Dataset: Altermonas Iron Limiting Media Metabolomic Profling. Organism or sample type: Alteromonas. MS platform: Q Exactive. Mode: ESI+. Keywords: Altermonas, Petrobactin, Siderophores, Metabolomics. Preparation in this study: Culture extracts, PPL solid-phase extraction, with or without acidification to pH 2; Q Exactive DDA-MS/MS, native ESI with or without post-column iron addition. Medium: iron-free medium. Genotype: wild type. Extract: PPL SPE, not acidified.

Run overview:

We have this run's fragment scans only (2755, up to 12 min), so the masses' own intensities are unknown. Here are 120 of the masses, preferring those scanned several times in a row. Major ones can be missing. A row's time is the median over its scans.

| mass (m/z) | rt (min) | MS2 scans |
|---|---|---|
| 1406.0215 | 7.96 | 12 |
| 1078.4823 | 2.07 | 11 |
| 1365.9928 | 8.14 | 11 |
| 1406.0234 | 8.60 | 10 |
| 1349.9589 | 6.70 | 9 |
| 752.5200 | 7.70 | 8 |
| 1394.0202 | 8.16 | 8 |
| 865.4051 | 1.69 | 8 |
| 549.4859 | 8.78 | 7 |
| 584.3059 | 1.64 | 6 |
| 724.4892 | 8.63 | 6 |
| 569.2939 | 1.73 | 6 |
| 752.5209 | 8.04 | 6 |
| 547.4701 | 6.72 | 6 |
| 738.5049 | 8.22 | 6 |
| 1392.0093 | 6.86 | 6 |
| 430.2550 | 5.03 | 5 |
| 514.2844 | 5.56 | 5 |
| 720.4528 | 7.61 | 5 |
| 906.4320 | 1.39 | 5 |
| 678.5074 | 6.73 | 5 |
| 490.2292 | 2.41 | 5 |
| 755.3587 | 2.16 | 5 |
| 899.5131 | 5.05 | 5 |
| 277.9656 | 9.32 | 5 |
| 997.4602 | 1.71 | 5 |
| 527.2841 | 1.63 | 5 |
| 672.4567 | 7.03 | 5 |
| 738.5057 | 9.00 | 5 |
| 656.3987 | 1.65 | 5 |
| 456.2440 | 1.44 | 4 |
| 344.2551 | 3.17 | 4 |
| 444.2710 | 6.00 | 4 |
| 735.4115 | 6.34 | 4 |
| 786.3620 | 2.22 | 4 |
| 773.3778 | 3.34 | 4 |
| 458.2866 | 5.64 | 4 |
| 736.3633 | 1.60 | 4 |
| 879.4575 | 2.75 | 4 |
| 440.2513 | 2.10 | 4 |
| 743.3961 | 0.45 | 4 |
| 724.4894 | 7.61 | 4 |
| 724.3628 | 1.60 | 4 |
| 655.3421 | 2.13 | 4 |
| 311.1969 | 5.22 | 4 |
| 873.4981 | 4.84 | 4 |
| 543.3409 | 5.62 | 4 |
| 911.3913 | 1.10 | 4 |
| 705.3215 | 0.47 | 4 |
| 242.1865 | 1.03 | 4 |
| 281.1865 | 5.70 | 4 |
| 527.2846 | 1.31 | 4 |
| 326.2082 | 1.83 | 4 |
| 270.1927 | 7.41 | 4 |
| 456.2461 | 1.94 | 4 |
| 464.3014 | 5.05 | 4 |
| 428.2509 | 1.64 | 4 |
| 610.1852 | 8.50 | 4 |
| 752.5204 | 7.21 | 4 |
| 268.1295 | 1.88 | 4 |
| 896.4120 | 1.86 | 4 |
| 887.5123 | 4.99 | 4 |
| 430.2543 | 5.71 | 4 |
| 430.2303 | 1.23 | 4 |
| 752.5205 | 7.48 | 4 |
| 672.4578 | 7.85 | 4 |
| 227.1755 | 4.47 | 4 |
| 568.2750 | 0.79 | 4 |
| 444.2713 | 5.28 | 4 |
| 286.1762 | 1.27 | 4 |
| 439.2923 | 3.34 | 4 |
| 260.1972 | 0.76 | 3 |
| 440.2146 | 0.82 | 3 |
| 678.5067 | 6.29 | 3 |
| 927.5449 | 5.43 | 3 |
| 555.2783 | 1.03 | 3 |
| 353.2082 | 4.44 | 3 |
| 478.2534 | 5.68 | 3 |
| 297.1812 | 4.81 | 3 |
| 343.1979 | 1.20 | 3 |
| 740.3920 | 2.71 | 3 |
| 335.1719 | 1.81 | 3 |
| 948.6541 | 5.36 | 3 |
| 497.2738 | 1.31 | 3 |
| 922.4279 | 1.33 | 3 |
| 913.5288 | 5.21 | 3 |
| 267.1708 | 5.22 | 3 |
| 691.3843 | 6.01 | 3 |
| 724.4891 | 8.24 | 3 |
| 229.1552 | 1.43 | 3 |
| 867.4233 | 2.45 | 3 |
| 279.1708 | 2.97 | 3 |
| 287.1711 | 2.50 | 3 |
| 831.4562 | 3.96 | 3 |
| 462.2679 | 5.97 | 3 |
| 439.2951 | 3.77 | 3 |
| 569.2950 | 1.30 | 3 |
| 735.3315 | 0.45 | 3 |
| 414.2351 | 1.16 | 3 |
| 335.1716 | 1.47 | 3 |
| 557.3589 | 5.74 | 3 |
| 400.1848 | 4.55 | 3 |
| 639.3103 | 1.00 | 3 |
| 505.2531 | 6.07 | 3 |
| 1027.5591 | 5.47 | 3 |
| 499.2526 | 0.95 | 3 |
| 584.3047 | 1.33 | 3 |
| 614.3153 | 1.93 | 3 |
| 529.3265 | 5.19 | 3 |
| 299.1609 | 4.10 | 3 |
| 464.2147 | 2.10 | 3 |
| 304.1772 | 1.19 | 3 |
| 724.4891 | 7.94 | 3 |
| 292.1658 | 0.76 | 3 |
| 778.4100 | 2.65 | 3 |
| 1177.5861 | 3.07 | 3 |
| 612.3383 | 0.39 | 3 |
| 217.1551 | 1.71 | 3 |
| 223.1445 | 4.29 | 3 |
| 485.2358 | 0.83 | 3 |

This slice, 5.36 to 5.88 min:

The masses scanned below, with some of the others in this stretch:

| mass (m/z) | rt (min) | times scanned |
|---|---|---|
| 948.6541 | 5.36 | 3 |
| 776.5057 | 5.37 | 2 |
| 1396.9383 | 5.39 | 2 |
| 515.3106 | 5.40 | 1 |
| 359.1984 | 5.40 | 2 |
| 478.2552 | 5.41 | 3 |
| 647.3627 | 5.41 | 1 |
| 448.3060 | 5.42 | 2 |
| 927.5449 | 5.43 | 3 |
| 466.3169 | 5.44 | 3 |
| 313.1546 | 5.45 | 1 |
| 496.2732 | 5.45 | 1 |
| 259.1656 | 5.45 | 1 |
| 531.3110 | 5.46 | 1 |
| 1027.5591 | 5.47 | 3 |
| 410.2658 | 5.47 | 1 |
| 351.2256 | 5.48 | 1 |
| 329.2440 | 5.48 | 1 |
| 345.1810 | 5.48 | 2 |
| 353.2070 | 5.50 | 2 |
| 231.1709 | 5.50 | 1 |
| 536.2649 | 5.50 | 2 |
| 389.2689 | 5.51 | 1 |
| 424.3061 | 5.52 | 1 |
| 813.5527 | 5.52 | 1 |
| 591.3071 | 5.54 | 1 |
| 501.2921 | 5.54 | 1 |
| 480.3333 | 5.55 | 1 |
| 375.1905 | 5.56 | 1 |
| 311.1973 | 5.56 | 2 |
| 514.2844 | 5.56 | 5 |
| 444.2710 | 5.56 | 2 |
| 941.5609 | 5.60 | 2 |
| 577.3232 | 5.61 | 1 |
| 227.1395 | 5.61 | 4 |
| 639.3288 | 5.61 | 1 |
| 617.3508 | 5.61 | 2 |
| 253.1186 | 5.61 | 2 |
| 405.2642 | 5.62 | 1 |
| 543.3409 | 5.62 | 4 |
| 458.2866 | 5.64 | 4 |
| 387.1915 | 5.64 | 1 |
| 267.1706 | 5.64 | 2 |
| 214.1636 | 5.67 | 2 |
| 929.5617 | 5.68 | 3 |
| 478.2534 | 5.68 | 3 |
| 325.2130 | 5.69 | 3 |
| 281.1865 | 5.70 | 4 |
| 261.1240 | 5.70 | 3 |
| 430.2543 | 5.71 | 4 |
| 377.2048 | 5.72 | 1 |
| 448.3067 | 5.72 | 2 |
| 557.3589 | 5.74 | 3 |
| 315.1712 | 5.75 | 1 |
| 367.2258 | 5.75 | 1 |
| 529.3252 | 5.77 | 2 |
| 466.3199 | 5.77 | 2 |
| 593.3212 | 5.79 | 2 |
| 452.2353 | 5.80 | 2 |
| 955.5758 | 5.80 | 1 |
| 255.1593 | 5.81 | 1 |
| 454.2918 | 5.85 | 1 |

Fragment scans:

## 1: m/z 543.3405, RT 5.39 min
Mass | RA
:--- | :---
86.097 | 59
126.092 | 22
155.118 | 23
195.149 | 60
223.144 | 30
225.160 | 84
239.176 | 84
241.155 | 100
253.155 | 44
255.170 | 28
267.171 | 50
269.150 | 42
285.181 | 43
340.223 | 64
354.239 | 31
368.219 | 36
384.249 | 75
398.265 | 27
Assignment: Tentative composition C26H47N4O8+.
Fragment ions:
- 86.097 C5H12N+
- 126.092 C7H12NO+
- 155.118 C8H15N2O+
- 195.149 C11H19N2O+
- 223.144 C12H19N2O2+
- 225.160 C12H21N2O2+
- 239.176 C13H23N2O2+
- 241.155 C12H21N2O3+
- 253.155 C13H21N2O3+
- 255.170 C13H23N2O3+
- 267.171 C14H23N2O3+
- 269.150 C13H21N2O4+
- 285.181 C14H25N2O4+
- 340.223 C17H30N3O4+
- 354.239 C18H32N3O4+
- 368.219 C18H30N3O5+
- 384.249 C19H34N3O5+
- 398.265 C20H36N3O5+

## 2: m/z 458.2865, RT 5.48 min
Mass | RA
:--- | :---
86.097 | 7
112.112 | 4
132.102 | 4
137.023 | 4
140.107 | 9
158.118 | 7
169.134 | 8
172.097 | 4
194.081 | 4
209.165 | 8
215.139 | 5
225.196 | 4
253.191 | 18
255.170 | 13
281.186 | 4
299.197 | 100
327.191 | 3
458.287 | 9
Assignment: Likely formula C22H39N3O7 ([M+H]+, ion C22H40N3O7+). Likely class: Carboxylic acids and derivatives.
Fragment ions:
- 86.097 C5H12N+
- 132.102 C6H14NO2+
- 140.107 C8H14NO+
- 158.118 C8H16NO2+
- 169.134 C9H17N2O+
- 194.081 C10H12NO3+
- 209.165 C12H21N2O+
- 215.139 C10H19N2O3+
- 253.191 C14H25N2O2+
- 255.170 C13H23N2O3+
- 281.186 C15H25N2O3+
- 299.197 C15H27N2O4+
- 458.287 C22H40N3O7+ (precursor)

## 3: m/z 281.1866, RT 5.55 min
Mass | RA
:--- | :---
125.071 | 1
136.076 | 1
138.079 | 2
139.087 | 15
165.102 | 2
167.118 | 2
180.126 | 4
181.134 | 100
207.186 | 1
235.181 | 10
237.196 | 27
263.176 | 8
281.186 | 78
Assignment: The ion is C15H25N2O3+.
Fragment ions:
- 139.087 C7H11N2O+
- 181.134 C10H17N2O+
- 235.181 C14H23N2O+
- 237.196 C14H25N2O+
- 263.176 C15H23N2O2+
- 281.186 C15H25N2O3+ (precursor)

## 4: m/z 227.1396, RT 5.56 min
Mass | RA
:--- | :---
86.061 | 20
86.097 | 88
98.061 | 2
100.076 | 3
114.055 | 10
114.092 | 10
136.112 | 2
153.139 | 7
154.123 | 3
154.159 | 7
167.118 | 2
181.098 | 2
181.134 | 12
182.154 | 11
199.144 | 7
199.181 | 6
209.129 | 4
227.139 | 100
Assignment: The ion is C11H19N2O3+. Likely class: Carboxylic acids and derivatives.
Fragment ions:
- 86.061 C4H8NO+
- 86.097 C5H12N+
- 114.055 C5H8NO2+
- 114.092 C6H12NO+
- 153.139 C9H17N2+
- 181.134 C10H17N2O+
- 199.144 C10H19N2O2+
- 209.129 C11H17N2O2+
- 227.139 C11H19N2O3+ (precursor)

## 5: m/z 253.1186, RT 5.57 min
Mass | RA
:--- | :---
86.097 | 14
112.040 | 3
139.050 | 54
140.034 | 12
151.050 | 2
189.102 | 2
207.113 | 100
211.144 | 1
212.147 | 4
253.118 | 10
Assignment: Likely formula C12H16N2O4 ([M+H]+, ion C12H17N2O4+).
Candidates for C12H16N2O4 [M+H]+, with the chance of each:
- CCC(C)C(NC(=O)c1ncccc1O)C(=O)O (0.16)
- something else (0.84)
Fragment ions:
- 86.097 C5H12N+
- 139.050 C6H7N2O2+
- 140.034 C6H6NO3+
- 207.113 C11H15N2O2+
- 253.118 C12H17N2O4+ (precursor)

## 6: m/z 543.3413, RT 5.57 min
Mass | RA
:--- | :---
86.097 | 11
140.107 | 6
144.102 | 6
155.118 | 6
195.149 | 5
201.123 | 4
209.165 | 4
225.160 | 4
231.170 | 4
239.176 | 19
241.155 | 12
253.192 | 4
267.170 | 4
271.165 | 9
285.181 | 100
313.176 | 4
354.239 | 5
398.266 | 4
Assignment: Small ions: 155.118 C8H15N2O+, 144.102 C7H14NO2+, 140.107 C8H14NO+, 86.097 C5H12N+.

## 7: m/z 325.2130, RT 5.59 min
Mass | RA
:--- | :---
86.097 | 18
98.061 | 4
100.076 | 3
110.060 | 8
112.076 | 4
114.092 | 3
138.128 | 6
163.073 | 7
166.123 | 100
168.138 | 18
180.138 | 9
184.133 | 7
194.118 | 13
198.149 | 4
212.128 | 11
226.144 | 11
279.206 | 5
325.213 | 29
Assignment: The ion is C17H29N2O4+.
Fragment ions:
- 86.097 C5H12N+
- 110.060 C6H8NO+
- 138.128 C9H16N+
- 166.123 C10H16NO+
- 168.138 C10H18NO+
- 180.138 C11H18NO+
- 184.133 C10H18NO2+
- 194.118 C11H16NO2+
- 198.149 C11H20NO2+
- 212.128 C11H18NO3+
- 226.144 C12H20NO3+
- 279.206 C16H27N2O2+
- 325.213 C17H29N2O4+ (precursor)

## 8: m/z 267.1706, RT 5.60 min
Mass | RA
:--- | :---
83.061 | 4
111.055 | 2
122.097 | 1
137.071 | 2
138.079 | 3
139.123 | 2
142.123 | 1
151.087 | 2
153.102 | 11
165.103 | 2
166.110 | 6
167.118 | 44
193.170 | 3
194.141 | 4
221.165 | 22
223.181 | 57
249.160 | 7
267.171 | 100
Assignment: The ion is C14H23N2O3+.
Fragment ions:
- 83.061 C4H7N2+
- 137.071 C7H9N2O+
- 153.102 C8H13N2O+
- 165.103 C9H13N2O+
- 166.110 C9H14N2O+•
- 167.118 C9H15N2O+
- 193.170 C12H21N2+
- 221.165 C13H21N2O+
- 223.181 C13H23N2O+
- 249.160 C14H21N2O2+
- 267.171 C14H23N2O3+ (precursor)

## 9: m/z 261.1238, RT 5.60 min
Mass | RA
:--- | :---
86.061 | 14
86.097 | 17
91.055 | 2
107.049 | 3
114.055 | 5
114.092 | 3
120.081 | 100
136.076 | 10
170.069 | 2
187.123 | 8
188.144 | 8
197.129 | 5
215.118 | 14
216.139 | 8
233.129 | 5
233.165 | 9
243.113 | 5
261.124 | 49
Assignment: The ion is C14H17N2O3+.
Fragment ions:
- 86.061 C4H8NO+
- 86.097 C5H12N+
- 114.055 C5H8NO2+
- 120.081 C8H10N+
- 136.076 C8H10NO+
- 187.123 C12H15N2+
- 215.118 C13H15N2O+
- 233.129 C13H17N2O2+
- 243.113 C14H15N2O2+
- 261.124 C14H17N2O3+ (precursor)

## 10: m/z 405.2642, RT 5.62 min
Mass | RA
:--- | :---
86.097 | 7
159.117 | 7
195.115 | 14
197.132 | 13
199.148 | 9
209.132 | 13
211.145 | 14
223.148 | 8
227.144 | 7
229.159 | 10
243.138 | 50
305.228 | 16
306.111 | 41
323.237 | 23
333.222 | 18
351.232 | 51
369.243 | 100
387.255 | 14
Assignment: Likely formula C24H36O5 ([M+H]+, ion C24H37O5+). Likely class: Steroids and steroid derivatives.
Candidates, with the chance of each:
- 7beta-hydroxy-3,12-dioxo-5beta-cholan-24-oate, CC(CCC(=O)O)C1CCC2C3C(O)CC4CC(=O)CCC4(C)C3CC(=O)C12C as [M+H]+ (0.17)
- 3alpha,12alpha-Dihydroxy-6-oxo-5beta-chol-7-en-24-oic Acid, CC(CCC(=O)O)C1CCC2C3=CC(=O)C4CC(O)CCC4(C)C3CC(O)C21C as [M+H]+ (0.11)
- CC(CCC(=O)O)C1CCC2C3C(O)CC4CC(O)CCC4(C)C3C(=O)C(O)C12C as [M+H-H2O]+ (0.04)
- CC12CCC(O)CC1CC(=O)C1(C)C2CC(=O)C2(C)C(CCCC(=O)O)CCC21 as [M+H]+ (0.03)
- something else (0.65)
Fragment ions:
- 159.117 C12H15+
- 197.132 C15H17+
- 199.148 C15H19+
- 209.132 C16H17+
- 227.144 C16H19O+
- 229.159 C16H21O+
- 243.138 C16H19O2+
- 305.228 C23H29+
- 323.237 C23H31O+
- 333.222 C24H29O+
- 351.232 C24H31O2+
- 369.243 C24H33O3+
- 387.255 C24H35O4+

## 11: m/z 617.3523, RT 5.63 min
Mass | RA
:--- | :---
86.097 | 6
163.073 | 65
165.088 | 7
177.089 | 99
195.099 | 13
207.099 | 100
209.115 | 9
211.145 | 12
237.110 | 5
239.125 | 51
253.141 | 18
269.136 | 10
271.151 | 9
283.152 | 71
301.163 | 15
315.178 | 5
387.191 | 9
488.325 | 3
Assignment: Small ions: 86.097 C5H12N+.

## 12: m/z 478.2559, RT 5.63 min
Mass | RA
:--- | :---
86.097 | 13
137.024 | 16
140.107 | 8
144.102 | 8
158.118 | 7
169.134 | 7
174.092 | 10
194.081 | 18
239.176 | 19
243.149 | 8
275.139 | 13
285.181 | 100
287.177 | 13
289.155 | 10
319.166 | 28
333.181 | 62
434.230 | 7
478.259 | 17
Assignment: Likely formula C24H35N3O7 ([M+H]+, ion C24H36N3O7+). This scan alone may not settle the call.
Fragment ions:
- 86.097 C5H12N+
- 137.024 C7H5O3+
- 140.107 C8H14NO+
- 144.102 C7H14NO2+
- 158.118 C8H16NO2+
- 169.134 C9H17N2O+
- 174.092 C11H12NO+
- 194.081 C10H12NO3+
- 239.176 C13H23N2O2+
- 243.149 C15H19N2O+
- 275.139 C15H19N2O3+
- 285.181 C14H25N2O4+
- 287.177 C17H23N2O2+
- 289.155 C16H21N2O3+
- 319.166 C17H23N2O4+
- 333.181 C18H25N2O4+
- 434.230 C22H32N3O6+
- 478.259 C24H36N3O7+ (precursor)

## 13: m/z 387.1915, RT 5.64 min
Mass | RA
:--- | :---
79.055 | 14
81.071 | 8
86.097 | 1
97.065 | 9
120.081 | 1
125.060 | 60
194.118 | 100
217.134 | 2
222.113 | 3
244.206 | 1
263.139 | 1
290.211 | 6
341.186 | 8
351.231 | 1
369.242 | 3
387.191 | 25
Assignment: Likely formula C21H26N2O5 ([M+H]+, ion C21H27N2O5+).
Fragment ions:
- 79.055 C6H7+
- 81.071 C6H9+
- 97.065 C6H9O+
- 125.060 C7H9O2+
- 194.118 C11H16NO2+
- 341.186 C20H25N2O3+
- 387.191 C21H27N2O5+ (precursor)

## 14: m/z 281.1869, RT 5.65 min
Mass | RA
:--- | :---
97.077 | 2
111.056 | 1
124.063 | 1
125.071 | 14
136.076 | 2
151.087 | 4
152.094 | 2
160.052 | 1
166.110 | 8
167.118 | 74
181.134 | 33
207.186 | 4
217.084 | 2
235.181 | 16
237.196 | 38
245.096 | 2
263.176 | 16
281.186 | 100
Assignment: The ion is C15H25N2O3+.
Fragment ions:
- 125.071 C6H9N2O+
- 151.087 C8H11N2O+
- 166.110 C9H14N2O+•
- 167.118 C9H15N2O+
- 181.134 C10H17N2O+
- 207.186 C13H23N2+
- 235.181 C14H23N2O+
- 237.196 C14H25N2O+
- 263.176 C15H23N2O2+
- 281.186 C15H25N2O3+ (precursor)

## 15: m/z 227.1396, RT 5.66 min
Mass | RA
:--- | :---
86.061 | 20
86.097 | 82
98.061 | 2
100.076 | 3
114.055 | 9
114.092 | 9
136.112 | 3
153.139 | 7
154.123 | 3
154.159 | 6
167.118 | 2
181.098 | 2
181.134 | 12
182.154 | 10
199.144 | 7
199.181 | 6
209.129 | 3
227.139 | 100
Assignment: The ion is C11H19N2O3+. Likely class: Carboxylic acids and derivatives.
Fragment ions:
- 86.061 C4H8NO+
- 86.097 C5H12N+
- 114.055 C5H8NO2+
- 114.092 C6H12NO+
- 153.139 C9H17N2+
- 181.134 C10H17N2O+
- 199.144 C10H19N2O2+
- 209.129 C11H17N2O2+
- 227.139 C11H19N2O3+ (precursor)

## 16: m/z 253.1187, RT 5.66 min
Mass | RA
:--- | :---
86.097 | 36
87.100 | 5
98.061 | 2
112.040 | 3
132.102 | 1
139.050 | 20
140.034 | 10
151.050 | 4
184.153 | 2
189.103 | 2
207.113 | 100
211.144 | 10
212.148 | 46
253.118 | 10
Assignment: Likely formula C12H16N2O4 ([M+H]+, ion C12H17N2O4+).
Candidates for C12H16N2O4 [M+H]+, with the chance of each:
- CCC(C)C(NC(=O)c1ncccc1O)C(=O)O (0.16)
- something else (0.84)
Fragment ions:
- 86.097 C5H12N+
- 139.050 C6H7N2O2+
- 140.034 C6H6NO3+
- 151.050 C7H7N2O2+
- 207.113 C11H15N2O2+
- 253.118 C12H17N2O4+ (precursor)

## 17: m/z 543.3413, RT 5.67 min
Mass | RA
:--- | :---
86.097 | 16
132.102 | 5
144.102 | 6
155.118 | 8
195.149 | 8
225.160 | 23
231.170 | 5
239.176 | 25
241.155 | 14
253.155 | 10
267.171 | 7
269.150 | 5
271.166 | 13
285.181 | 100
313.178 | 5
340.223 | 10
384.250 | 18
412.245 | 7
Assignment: Small ions: 155.118 C8H15N2O+, 144.102 C7H14NO2+, 86.097 C5H12N+. Possible markers: 86.097 (leucine or isoleucine immonium).

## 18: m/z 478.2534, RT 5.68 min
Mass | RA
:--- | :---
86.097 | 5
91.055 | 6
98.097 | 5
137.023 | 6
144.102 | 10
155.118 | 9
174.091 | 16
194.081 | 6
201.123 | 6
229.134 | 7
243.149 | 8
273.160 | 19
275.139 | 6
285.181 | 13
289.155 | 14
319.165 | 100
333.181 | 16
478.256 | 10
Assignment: Likely formula C24H35N3O7 ([M+H]+, ion C24H36N3O7+).
Fragment ions:
- 86.097 C5H12N+
- 91.055 C7H7+
- 98.097 C6H12N+
- 137.023 C7H5O3+
- 144.102 C7H14NO2+
- 155.118 C8H15N2O+
- 174.091 C11H12NO+
- 194.081 C10H12NO3+
- 201.123 C9H17N2O3+
- 229.134 C14H17N2O+
- 243.149 C15H19N2O+
- 273.160 C16H21N2O2+
- 275.139 C15H19N2O3+
- 285.181 C14H25N2O4+
- 289.155 C16H21N2O3+
- 319.165 C17H23N2O4+
- 333.181 C18H25N2O4+
- 478.256 C24H36N3O7+ (precursor)

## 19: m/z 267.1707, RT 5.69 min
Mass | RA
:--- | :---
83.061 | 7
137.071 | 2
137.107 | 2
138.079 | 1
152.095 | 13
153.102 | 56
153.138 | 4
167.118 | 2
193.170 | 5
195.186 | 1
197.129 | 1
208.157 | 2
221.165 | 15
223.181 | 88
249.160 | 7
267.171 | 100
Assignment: The ion is C14H23N2O3+.
Fragment ions:
- 83.061 C4H7N2+
- 152.095 C8H12N2O+•
- 153.102 C8H13N2O+
- 153.138 C9H17N2+
- 193.170 C12H21N2+
- 221.165 C13H21N2O+
- 223.181 C13H23N2O+
- 249.160 C14H21N2O2+
- 267.171 C14H23N2O3+ (precursor)

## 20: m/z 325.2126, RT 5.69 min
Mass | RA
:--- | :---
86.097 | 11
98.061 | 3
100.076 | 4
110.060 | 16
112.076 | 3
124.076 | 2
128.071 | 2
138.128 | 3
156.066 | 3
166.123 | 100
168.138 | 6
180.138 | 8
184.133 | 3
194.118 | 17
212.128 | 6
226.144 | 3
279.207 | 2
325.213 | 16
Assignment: The ion is C17H29N2O4+.
Fragment ions:
- 86.097 C5H12N+
- 110.060 C6H8NO+
- 166.123 C10H16NO+
- 168.138 C10H18NO+
- 180.138 C11H18NO+
- 194.118 C11H16NO2+
- 212.128 C11H18NO3+
- 325.213 C17H29N2O4+ (precursor)

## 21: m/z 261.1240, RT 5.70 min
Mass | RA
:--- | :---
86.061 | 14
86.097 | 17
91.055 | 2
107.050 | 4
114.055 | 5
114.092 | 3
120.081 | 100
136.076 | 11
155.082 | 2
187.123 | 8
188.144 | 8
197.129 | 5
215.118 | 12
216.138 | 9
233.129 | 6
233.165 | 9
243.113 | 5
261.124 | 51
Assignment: Likely formula C14H16N2O3 ([M+H]+, ion C14H17N2O3+). Likely class: Carboxylic acids and derivatives.
Candidates for C14H16N2O3 [M+H]+, with the chance of each:
- cyclo(Phe-4-Hyp), O=C1C(Cc2ccccc2)N=C(O)C2CC(O)CN12 (0.26)
- cyclo(-L-Phe-D-6-Hyp), O=C1C(Cc2ccccc2)N=C(O)C2(O)CCCN12 (0.10)
- 3S-hydroxylcyclo(S-Pro-S-Phe), O=C1NC(Cc2ccccc2)C(=O)N2C(O)CCC12 (0.04)
- something else (0.60)
Fragment ions:
- 86.061 C4H8NO+
- 86.097 C5H12N+
- 107.050 C7H7O+
- 114.055 C5H8NO2+
- 120.081 C8H10N+
- 136.076 C8H10NO+
- 187.123 C12H15N2+
- 215.118 C13H15N2O+
- 233.129 C13H17N2O2+
- 243.113 C14H15N2O2+
- 261.124 C14H17N2O3+ (precursor)

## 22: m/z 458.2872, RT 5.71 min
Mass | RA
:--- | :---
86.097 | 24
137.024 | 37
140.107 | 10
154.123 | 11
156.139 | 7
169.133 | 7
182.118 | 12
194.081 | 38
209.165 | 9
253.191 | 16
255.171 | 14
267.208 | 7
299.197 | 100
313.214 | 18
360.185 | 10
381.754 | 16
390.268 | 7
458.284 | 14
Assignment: Tentative composition C22H40N3O7+. This scan alone may not settle the call.
Fragment ions:
- 86.097 C5H12N+
- 137.024 C7H5O3+
- 140.107 C8H14NO+
- 154.123 C9H16NO+
- 156.139 C9H18NO+
- 169.133 C9H17N2O+
- 182.118 C10H16NO2+
- 194.081 C10H12NO3+
- 209.165 C12H21N2O+
- 253.191 C14H25N2O2+
- 255.171 C13H23N2O3+
- 267.208 C15H27N2O2+
- 299.197 C15H27N2O4+
- 313.214 C16H29N2O4+
- 458.284 C22H40N3O7+ (precursor)

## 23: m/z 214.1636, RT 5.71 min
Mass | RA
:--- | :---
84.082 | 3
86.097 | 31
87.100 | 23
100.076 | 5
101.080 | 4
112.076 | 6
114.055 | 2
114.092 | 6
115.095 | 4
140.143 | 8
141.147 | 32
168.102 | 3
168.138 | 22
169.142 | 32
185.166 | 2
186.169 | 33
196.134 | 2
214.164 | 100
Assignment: Mass differences fit CO to 186.169, CH3NO to 169.142. Small ions: 140.143 C9H18N+, 86.097 C5H12N+. Possible markers: 86.097 (leucine or isoleucine immonium).

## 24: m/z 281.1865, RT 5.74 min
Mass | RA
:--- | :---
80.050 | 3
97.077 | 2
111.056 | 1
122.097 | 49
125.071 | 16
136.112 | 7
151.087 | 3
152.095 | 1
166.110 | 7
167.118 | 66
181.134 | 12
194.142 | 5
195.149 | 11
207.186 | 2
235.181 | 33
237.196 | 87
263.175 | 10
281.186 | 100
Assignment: The ion is C15H25N2O3+.
Fragment ions:
- 122.097 C8H12N+
- 125.071 C6H9N2O+
- 136.112 C9H14N+
- 167.118 C9H15N2O+
- 181.134 C10H17N2O+
- 195.149 C11H19N2O+
- 235.181 C14H23N2O+
- 237.196 C14H25N2O+
- 263.175 C15H23N2O2+
- 281.186 C15H25N2O3+ (precursor)

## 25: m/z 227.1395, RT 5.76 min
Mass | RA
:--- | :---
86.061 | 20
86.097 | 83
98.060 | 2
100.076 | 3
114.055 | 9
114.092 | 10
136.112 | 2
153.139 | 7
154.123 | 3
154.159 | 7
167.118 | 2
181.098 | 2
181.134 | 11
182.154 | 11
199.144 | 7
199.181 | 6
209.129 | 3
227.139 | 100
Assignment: The ion is C11H19N2O3+.
Fragment ions:
- 86.061 C4H8NO+
- 86.097 C5H12N+
- 114.055 C5H8NO2+
- 114.092 C6H12NO+
- 153.139 C9H17N2+
- 181.134 C10H17N2O+
- 199.144 C10H19N2O2+
- 209.129 C11H17N2O2+
- 227.139 C11H19N2O3+ (precursor)

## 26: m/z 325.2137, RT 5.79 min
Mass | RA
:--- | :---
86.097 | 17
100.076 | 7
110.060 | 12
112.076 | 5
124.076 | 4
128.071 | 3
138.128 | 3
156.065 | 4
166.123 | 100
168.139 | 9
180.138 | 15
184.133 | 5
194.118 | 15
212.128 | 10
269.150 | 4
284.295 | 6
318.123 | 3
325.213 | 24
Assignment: The ion is C17H29N2O4+.
Fragment ions:
- 86.097 C5H12N+
- 100.076 C5H10NO+
- 110.060 C6H8NO+
- 112.076 C6H10NO+
- 124.076 C7H10NO+
- 166.123 C10H16NO+
- 168.139 C10H18NO+
- 180.138 C11H18NO+
- 184.133 C10H18NO2+
- 194.118 C11H16NO2+
- 212.128 C11H18NO3+
- 269.150 C13H21N2O4+
- 325.213 C17H29N2O4+ (precursor)

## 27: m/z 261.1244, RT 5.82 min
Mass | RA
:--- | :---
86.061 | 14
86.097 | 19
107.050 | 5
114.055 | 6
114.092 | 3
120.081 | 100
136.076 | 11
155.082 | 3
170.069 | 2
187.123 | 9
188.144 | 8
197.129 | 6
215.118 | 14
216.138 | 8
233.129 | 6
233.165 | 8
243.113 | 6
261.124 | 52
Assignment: Likely formula C14H16N2O3 ([M+H]+, ion C14H17N2O3+).
Candidates for C14H16N2O3 [M+H]+, with the chance of each:
- cyclo(Phe-4-Hyp), O=C1C(Cc2ccccc2)N=C(O)C2CC(O)CN12 (0.26)
- cyclo(-L-Phe-D-6-Hyp), O=C1C(Cc2ccccc2)N=C(O)C2(O)CCCN12 (0.10)
- 3S-hydroxylcyclo(S-Pro-S-Phe), O=C1NC(Cc2ccccc2)C(=O)N2C(O)CCC12 (0.04)
- something else (0.60)
Fragment ions:
- 86.061 C4H8NO+
- 86.097 C5H12N+
- 107.050 C7H7O+
- 114.055 C5H8NO2+
- 120.081 C8H10N+
- 136.076 C8H10NO+
- 187.123 C12H15N2+
- 215.118 C13H15N2O+
- 233.129 C13H17N2O2+
- 243.113 C14H15N2O2+
- 261.124 C14H17N2O3+ (precursor)

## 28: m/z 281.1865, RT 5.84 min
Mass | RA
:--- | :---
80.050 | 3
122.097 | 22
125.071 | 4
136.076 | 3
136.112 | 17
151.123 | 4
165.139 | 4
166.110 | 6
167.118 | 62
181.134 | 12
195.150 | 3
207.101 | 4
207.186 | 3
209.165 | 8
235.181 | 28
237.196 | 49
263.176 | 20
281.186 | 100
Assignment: The ion is C15H25N2O3+.
Fragment ions:
- 80.050 C5H6N+
- 122.097 C8H12N+
- 125.071 C6H9N2O+
- 136.076 C8H10NO+
- 136.112 C9H14N+
- 151.123 C9H15N2+
- 165.139 C10H17N2+
- 167.118 C9H15N2O+
- 181.134 C10H17N2O+
- 195.150 C11H19N2O+
- 207.101 C12H15O3+
- 207.186 C13H23N2+
- 209.165 C12H21N2O+
- 235.181 C14H23N2O+
- 237.196 C14H25N2O+
- 263.176 C15H23N2O2+
- 281.186 C15H25N2O3+ (precursor)

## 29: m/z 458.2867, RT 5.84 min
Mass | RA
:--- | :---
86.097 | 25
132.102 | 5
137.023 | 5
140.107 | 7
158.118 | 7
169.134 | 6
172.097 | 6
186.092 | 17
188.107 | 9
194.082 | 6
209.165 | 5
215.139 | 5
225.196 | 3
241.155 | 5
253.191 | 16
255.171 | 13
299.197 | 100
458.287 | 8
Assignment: Likely formula C22H39N3O7 ([M+H]+, ion C22H40N3O7+). Likely class: Carboxylic acids and derivatives.
Fragment ions:
- 86.097 C5H12N+
- 132.102 C6H14NO2+
- 137.023 C7H5O3+
- 140.107 C8H14NO+
- 158.118 C8H16NO2+
- 169.134 C9H17N2O+
- 172.097 C8H14NO3+
- 186.092 C12H12NO+
- 188.107 C12H14NO+
- 194.082 C10H12NO3+
- 209.165 C12H21N2O+
- 215.139 C10H19N2O3+
- 241.155 C12H21N2O3+
- 253.191 C14H25N2O2+
- 255.171 C13H23N2O3+
- 299.197 C15H27N2O4+
- 458.287 C22H40N3O7+ (precursor)

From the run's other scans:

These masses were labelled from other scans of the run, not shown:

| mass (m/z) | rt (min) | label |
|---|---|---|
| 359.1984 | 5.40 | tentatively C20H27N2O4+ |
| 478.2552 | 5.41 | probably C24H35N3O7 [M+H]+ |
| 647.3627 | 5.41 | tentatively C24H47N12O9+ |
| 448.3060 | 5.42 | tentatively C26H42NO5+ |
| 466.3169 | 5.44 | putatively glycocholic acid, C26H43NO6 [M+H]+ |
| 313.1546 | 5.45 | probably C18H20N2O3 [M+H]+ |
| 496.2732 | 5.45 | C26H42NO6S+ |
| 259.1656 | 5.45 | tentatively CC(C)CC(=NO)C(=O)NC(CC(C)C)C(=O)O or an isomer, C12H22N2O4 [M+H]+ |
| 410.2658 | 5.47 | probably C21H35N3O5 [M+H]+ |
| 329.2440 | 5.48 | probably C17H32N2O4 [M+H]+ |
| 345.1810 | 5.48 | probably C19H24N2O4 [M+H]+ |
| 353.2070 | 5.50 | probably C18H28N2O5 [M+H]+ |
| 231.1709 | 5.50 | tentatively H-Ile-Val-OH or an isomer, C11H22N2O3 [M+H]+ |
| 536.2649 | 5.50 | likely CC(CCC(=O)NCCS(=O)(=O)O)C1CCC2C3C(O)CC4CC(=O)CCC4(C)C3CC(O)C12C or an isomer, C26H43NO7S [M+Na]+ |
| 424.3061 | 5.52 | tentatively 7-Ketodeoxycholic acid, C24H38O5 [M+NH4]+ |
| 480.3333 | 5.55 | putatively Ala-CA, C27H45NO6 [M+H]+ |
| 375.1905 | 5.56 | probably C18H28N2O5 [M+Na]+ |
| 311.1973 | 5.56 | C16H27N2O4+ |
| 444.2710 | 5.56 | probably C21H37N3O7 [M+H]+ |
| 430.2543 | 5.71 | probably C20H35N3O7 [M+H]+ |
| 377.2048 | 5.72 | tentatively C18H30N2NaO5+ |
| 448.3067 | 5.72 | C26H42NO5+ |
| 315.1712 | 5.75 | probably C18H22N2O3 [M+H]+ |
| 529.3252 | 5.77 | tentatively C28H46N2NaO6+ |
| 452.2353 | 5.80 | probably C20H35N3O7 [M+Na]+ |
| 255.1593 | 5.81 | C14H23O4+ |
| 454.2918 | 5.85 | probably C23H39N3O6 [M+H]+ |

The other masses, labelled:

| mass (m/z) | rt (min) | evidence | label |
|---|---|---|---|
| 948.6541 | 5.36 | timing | probably [2M+NH4]+ of the molecule that gives 466.3169 (putatively glycocholic acid) |
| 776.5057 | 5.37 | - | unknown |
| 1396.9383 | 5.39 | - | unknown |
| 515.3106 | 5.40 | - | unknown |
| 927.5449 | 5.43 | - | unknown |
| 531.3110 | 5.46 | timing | probably [M+NH4]+ of the molecule that gives 536.2649 (C26H43NO7S) |
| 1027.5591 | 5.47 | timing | probably [2M+H]+ of the molecule that gives 536.2649 (C26H43NO7S) |
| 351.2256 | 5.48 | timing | probably [M+Na]+ of the molecule that gives 329.2440 (C17H32N2O4) |
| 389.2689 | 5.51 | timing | probably [M+H-H2O]+ of the molecule that gives 424.3061 (tentatively 7-Ketodeoxycholic acid) |
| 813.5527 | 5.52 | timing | probably [2M+H]+ of the molecule that gives 424.3061 (tentatively 7-Ketodeoxycholic acid) |
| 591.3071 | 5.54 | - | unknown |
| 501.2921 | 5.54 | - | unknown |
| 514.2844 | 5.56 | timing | probably [M+H]+ of the molecule that gives 536.2649 (C26H43NO7S) |
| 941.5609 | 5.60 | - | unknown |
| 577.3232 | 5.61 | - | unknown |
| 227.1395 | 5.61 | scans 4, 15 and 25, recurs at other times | C11H19N2O3+ (perhaps background, or a peak's tail) |
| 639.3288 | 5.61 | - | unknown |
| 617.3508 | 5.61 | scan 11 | unknown |
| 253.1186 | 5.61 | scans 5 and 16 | probably C12H16N2O4 [M+H]+ |
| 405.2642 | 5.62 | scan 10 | probably C24H36O5 [M+H]+ |
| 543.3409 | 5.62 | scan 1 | tentatively C26H47N4O8+ |
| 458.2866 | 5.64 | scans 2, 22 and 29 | probably C22H39N3O7 [M+H]+ |
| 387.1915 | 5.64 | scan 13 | probably C21H26N2O5 [M+H]+ |
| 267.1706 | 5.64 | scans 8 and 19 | C14H23N2O3+ |
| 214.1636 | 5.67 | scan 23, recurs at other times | unknown (perhaps background, or a peak's tail) |
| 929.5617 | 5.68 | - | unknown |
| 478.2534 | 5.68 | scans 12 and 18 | probably C24H35N3O7 [M+H]+ |
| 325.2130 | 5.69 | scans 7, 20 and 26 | C17H29N2O4+ |
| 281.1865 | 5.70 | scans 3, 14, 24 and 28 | C15H25N2O3+ |
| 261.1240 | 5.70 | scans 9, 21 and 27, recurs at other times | probably C14H16N2O3 [M+H]+ (perhaps background, or a peak's tail) |
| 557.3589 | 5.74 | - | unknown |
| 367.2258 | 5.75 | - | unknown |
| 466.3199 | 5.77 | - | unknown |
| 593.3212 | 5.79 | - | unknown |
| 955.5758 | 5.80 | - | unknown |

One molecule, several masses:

- At 5.44 min, 2 masses probably come from one molecule, putatively glycocholic acid (C26H43NO6): 466.3169 [M+H]+ and 948.6541 [2M+NH4]+.
- At 5.48 min, 2 masses probably come from one molecule, C17H32N2O4: 329.2440 [M+H]+ and 351.2256 [M+Na]+.
- At 5.50 min, 4 masses probably come from one molecule, likely CC(CCC(=O)NCCS(=O)(=O)O)C1CCC2C3C(O)CC4CC(=O)CCC4(C)C3CC(O)C12C or an isomer (C26H43NO7S): 536.2649 [M+Na]+, 514.2844 [M+H]+, 531.3110 [M+NH4]+ and 1027.5591 [2M+H]+.
- At 5.52 min, 3 masses probably come from one molecule, tentatively 7-Ketodeoxycholic acid (C24H38O5): 424.3061 [M+NH4]+, 389.2689 [M+H-H2O]+ and 813.5527 [2M+H]+.